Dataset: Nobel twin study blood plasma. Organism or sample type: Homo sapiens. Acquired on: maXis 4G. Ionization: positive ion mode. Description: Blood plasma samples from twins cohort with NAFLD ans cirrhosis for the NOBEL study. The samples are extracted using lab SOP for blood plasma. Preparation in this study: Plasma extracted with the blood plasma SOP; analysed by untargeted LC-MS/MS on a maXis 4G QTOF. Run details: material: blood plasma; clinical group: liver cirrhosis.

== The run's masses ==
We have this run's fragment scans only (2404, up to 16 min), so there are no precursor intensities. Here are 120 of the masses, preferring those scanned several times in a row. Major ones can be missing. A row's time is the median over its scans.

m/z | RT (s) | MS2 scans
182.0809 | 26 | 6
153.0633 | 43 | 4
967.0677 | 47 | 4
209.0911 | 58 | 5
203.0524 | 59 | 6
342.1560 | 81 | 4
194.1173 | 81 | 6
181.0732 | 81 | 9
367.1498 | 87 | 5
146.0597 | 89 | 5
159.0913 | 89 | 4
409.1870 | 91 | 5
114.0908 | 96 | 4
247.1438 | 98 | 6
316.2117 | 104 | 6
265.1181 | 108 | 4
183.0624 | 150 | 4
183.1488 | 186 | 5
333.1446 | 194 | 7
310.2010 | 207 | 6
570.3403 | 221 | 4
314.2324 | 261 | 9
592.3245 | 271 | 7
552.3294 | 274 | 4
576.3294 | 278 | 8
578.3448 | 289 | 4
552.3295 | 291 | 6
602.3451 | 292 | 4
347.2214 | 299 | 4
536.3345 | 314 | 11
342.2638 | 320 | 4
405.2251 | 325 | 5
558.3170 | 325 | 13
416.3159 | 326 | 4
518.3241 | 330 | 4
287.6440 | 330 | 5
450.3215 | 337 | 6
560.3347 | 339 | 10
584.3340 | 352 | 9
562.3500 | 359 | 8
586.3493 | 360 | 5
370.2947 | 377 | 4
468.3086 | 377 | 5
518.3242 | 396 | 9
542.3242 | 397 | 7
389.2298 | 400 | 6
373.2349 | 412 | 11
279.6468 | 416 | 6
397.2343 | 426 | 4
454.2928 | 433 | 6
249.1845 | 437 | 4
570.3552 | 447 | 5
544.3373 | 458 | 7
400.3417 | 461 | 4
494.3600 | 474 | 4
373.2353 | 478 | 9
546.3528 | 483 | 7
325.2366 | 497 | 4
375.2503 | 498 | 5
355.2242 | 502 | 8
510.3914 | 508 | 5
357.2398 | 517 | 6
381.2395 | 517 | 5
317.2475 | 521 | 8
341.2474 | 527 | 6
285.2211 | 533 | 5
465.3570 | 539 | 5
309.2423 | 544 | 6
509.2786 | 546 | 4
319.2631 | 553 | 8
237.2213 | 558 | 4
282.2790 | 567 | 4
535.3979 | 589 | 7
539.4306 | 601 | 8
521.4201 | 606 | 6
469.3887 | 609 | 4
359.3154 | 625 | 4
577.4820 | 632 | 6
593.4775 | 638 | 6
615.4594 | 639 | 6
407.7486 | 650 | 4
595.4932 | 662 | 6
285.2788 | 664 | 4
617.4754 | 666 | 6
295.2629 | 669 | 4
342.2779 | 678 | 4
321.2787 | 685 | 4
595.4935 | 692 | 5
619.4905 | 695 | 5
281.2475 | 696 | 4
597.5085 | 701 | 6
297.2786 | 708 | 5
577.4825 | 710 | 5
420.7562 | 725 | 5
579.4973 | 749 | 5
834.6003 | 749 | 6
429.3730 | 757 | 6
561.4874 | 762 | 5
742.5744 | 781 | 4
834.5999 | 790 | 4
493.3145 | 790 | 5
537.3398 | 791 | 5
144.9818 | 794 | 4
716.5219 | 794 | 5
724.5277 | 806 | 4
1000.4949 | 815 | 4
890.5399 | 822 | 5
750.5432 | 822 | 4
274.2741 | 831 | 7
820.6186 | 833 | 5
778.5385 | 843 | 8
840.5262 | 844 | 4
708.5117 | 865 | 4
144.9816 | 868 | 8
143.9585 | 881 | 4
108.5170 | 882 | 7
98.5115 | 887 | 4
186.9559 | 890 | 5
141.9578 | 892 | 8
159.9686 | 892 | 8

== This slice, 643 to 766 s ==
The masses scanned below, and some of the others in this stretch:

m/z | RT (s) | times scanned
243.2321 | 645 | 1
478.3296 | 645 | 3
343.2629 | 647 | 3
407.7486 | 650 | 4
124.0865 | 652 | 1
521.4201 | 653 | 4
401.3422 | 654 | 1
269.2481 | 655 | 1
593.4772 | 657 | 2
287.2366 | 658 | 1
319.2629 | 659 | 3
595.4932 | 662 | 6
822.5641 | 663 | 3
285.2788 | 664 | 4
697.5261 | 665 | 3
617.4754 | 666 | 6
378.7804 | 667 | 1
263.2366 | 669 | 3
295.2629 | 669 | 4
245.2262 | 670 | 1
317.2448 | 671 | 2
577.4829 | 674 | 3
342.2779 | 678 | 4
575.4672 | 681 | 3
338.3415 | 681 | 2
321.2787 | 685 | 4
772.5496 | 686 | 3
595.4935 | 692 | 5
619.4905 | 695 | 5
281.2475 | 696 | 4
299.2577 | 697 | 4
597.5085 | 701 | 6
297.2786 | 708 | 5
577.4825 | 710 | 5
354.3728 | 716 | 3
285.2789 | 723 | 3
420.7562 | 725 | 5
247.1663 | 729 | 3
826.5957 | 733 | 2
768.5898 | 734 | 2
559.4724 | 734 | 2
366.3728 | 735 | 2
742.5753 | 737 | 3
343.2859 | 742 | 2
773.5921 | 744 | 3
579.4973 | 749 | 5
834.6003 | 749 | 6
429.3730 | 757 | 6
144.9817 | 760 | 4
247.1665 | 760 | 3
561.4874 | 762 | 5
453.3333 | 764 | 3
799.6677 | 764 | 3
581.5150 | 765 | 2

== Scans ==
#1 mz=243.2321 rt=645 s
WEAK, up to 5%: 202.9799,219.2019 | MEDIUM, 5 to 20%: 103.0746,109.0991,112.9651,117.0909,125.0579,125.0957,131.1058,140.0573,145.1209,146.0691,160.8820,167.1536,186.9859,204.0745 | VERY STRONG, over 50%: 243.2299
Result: Ion C15H31O2+, likely [M+H]+ of C15H30O2; structure open.

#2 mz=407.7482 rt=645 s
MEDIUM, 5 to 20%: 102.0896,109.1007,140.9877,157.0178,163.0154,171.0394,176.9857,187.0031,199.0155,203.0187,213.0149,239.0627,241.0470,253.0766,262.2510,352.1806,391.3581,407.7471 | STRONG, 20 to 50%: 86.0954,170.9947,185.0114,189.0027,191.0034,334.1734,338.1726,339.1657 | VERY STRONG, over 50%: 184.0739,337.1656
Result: Low-mass fragments fit 171.0394 C6H7N2O4+, 109.1007 C8H13+.

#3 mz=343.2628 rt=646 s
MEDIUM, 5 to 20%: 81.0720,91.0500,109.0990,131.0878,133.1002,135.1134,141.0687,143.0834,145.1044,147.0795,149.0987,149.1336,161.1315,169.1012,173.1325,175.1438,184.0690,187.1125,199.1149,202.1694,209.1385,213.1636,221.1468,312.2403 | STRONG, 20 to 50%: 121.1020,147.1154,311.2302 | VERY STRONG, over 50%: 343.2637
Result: Composition C23H35O2+; not identified further.

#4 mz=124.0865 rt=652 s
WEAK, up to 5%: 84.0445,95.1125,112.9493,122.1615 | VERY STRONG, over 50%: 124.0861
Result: Tentative composition C6H10N3+. This scan alone may not settle the call.

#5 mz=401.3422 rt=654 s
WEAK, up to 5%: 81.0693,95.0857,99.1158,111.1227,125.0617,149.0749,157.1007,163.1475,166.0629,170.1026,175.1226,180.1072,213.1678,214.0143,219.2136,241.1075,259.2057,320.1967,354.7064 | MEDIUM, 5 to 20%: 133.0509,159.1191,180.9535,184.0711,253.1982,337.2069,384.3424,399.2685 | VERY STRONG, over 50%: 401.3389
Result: Low-mass fragments fit 170.1026 C6H12N5O+, 163.1475 C12H19+, 157.1007 C12H13+, 95.0857 C7H11+, 81.0693 C6H9+.

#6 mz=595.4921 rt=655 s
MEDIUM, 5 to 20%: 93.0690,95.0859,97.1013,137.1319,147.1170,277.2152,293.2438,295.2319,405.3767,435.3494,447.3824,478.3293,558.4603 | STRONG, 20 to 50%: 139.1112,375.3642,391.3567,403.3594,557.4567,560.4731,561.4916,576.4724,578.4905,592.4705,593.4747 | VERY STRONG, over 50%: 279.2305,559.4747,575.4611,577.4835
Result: Composition C36H67O6+; not identified further. This scan alone may not settle the call.

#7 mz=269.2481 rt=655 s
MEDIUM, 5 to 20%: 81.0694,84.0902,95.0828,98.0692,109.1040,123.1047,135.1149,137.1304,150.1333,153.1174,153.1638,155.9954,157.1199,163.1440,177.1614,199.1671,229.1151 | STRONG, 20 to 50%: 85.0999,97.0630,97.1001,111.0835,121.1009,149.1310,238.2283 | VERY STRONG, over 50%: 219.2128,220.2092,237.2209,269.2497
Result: Mass differences fit CH4O to 237.2209. Low-mass fragments fit 153.1638 C11H21+, 81.0694 C6H9+.

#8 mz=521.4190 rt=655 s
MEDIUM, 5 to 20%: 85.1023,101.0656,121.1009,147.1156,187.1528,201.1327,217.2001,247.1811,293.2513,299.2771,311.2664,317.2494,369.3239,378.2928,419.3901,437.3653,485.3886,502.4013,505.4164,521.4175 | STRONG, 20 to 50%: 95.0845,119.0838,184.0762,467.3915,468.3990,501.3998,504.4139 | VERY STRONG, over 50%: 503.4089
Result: Tentative composition C32H57O5+.

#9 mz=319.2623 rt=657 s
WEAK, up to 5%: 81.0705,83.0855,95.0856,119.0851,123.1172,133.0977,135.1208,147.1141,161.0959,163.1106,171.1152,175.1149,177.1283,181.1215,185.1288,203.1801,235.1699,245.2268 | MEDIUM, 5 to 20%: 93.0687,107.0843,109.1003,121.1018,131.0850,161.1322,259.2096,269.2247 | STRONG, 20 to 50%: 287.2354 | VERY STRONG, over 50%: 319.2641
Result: Mass differences fit CH4O to 287.2354. Formula candidates: C21H35O2+ 0.51. If right, neutral C21H34O2, [M+H]+. Assuming C21H35O2+: fragments: 287.2354 C20H31O+, 269.2247 C20H29+, 181.1215 C11H17O2+, 171.1152 C13H15+, 163.1106 C11H15O+, 161.1322 C12H17+, 161.0959 C11H13O+, 131.0850 C10H11+, 123.1172 C9H15+, 119.0851 C9H11+, 109.1003 C8H13+, 107.0843 C8H11+, 95.0856 C7H11+, 93.0687 C7H9+, 83.0855 C6H11+, 81.0705 C6H9+.

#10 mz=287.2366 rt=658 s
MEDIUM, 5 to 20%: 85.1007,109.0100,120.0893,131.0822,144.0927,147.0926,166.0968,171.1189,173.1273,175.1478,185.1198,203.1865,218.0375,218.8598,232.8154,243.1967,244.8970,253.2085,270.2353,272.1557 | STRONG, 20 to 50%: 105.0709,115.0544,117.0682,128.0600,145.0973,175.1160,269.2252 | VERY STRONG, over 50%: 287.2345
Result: Composition C20H31O+; not identified further. Possibly formed in the source. Some main peaks are unassigned, so the spectrum may be mixed.

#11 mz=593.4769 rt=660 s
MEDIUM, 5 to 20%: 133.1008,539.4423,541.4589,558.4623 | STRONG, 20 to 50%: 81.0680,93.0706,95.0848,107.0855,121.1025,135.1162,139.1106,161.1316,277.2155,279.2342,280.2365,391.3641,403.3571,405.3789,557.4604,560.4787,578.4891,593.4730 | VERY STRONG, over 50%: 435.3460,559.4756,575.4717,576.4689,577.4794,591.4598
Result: Composition C36H65O6+; not identified further. This scan alone may not settle the call.

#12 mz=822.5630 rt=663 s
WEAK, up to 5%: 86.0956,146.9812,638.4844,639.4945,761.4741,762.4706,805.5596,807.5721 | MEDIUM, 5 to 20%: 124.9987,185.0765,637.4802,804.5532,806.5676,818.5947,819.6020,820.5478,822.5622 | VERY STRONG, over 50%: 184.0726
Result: A weak lead: PC 38:6;O, C46H80NO9P, [M+H]+. Confidence 0.54.
Peaks: 86.0956 C5H12N+ | 124.9987 C2H6O4P+ | 184.0726 C5H15NO4P+ | 804.5532 C46H79NO8P+ | 822.5622 C46H81NO9P+ (precursor)

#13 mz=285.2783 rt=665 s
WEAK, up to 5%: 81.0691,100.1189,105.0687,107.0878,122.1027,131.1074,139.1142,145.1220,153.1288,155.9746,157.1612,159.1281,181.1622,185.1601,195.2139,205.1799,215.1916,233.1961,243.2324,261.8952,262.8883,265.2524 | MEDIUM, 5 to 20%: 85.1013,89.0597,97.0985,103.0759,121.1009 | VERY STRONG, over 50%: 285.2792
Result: Composition C18H37O2+; not identified further.

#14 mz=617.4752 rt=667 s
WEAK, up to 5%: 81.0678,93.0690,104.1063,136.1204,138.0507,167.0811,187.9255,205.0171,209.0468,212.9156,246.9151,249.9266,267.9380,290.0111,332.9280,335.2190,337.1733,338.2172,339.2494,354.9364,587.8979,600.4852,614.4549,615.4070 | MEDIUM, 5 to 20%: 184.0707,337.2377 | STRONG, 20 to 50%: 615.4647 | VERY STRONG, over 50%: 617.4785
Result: Low-mass fragments fit 167.0811 C8H11N2O2+, 104.1063 C5H14NO+, 93.0690 C7H9+.

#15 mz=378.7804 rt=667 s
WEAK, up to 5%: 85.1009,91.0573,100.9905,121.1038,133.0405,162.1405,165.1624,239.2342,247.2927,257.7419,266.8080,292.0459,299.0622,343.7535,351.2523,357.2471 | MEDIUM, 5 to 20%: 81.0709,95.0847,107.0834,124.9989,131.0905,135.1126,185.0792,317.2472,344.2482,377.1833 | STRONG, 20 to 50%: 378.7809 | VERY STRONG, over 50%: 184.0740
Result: Low-mass fragments fit 135.1126 C5H15N2O2+, 95.0847 C7H11+.

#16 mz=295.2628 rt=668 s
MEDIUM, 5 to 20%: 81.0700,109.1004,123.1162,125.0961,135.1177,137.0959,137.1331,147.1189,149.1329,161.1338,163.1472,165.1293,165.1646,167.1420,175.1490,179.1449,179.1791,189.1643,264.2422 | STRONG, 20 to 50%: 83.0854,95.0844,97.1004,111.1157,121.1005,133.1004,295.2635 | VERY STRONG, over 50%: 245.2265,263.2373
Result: Composition C19H35O2+; not identified further.

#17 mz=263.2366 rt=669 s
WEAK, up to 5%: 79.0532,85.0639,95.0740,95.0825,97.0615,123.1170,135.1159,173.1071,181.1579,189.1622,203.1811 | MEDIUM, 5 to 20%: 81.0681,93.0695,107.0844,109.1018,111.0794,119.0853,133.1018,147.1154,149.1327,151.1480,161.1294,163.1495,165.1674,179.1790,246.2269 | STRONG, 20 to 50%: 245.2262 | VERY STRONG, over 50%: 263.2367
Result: Composition C18H31O+; not identified further. This scan alone may not settle the call. Confidence 0.98.
Peaks: 79.0532 C6H7+ | 85.0639 C5H9O+ | 93.0695 C7H9+ | 107.0844 C8H11+ | 111.0794 C7H11O+ | 119.0853 C9H11+ | 123.1170 C9H15+ | 135.1159 C10H15+ | 147.1154 C11H15+ | 149.1327 C11H17+ | 151.1480 C11H19+ | 179.1790 C13H23+ | 181.1579 C12H21O+ | 189.1622 C14H21+ | 245.2262 C18H29+ | 263.2367 C18H31O+ (precursor)

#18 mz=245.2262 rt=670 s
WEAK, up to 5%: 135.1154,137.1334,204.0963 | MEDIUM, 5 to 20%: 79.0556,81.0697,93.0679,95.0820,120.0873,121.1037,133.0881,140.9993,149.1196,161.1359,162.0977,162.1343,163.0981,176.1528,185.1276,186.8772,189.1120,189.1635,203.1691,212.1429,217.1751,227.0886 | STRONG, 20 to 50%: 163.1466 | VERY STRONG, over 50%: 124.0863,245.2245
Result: Composition C18H29+; not identified further. This scan alone may not settle the call.

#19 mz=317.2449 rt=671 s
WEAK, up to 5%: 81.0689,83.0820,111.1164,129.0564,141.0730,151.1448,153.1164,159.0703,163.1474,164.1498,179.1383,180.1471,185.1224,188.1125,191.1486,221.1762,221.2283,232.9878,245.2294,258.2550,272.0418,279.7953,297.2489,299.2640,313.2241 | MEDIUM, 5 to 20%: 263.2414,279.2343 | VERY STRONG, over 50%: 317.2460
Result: Low-mass fragments fit 163.1474 C12H19+, 111.1164 C8H15+.

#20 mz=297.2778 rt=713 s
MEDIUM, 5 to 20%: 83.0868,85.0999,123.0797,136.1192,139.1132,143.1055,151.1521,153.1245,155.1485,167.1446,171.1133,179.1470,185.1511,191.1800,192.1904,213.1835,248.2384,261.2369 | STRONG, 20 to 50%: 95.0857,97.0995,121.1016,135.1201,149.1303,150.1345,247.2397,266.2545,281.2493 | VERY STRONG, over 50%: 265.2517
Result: A weak lead: FA 18:1 methyl ester, C19H36O2, [M+H]+.

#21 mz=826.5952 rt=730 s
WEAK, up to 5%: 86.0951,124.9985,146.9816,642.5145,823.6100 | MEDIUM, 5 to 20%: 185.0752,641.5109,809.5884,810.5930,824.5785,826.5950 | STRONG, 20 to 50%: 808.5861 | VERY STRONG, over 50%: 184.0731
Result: A weak lead: PC 38:4;O, C46H84NO9P, [M+H]+. The call may need more than this one scan. Confidence 0.55.
Peaks: 184.0731 C5H15NO4P+ | 826.5950 C46H85NO9P+ (precursor)

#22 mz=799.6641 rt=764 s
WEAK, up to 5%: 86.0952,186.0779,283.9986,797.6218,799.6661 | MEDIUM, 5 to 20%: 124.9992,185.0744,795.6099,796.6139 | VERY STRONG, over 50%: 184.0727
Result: Likely the lipid SM 41:2;O2 (C46H91N2O6P, [M+H]+). Confidence 0.74.
Peaks: 124.9992 C2H6O4P+ | 184.0727 C5H15NO4P+ | 799.6661 C46H92N2O6P+ (precursor)

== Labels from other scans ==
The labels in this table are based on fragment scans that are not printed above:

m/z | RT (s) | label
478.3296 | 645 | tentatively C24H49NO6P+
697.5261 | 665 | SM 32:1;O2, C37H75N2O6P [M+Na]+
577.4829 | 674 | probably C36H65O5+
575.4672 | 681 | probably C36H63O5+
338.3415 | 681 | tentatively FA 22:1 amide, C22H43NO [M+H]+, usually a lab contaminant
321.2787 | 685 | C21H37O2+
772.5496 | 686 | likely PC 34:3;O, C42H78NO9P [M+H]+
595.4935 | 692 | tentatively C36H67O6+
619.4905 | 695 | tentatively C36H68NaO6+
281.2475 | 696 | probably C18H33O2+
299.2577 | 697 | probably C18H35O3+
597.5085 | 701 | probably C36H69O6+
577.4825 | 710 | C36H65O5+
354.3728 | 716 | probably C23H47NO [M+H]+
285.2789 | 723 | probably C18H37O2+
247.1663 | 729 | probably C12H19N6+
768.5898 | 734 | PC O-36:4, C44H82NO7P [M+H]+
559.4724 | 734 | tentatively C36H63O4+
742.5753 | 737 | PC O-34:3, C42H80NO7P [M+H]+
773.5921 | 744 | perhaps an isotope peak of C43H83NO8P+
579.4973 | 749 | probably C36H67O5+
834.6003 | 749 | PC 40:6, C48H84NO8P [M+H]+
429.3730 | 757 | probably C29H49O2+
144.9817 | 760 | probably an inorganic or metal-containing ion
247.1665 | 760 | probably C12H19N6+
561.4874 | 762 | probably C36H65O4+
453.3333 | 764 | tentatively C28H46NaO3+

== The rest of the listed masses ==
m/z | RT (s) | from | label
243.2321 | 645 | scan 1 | probably C15H30O2 [M+H]+
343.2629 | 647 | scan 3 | probably C23H35O2+
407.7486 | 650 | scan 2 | not assigned
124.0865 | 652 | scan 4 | tentatively C6H10N3+
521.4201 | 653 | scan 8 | tentatively C32H57O5+
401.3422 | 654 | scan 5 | not assigned
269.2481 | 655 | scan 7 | not assigned
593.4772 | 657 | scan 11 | probably C36H65O6+
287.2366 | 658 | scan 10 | probably C20H31O+ (the spectrum may be mixed)
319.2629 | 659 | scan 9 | not assigned
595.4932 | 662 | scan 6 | probably C36H67O6+
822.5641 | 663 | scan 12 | tentatively PC 38:6;O, C46H80NO9P [M+H]+
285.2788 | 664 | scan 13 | probably C18H37O2+
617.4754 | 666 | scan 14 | not assigned
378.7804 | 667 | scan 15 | not assigned
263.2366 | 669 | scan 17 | probably C18H31O+
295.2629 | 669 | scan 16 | probably C19H35O2+
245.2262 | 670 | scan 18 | probably C18H29+
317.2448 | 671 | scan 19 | not assigned
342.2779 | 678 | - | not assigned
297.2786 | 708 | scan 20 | tentatively FA 18:1 methyl ester, C19H36O2 [M+H]+
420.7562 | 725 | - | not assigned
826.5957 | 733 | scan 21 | tentatively PC 38:4;O, C46H84NO9P [M+H]+
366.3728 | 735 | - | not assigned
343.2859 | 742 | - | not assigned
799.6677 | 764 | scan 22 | likely SM 41:2;O2, C46H91N2O6P [M+H]+
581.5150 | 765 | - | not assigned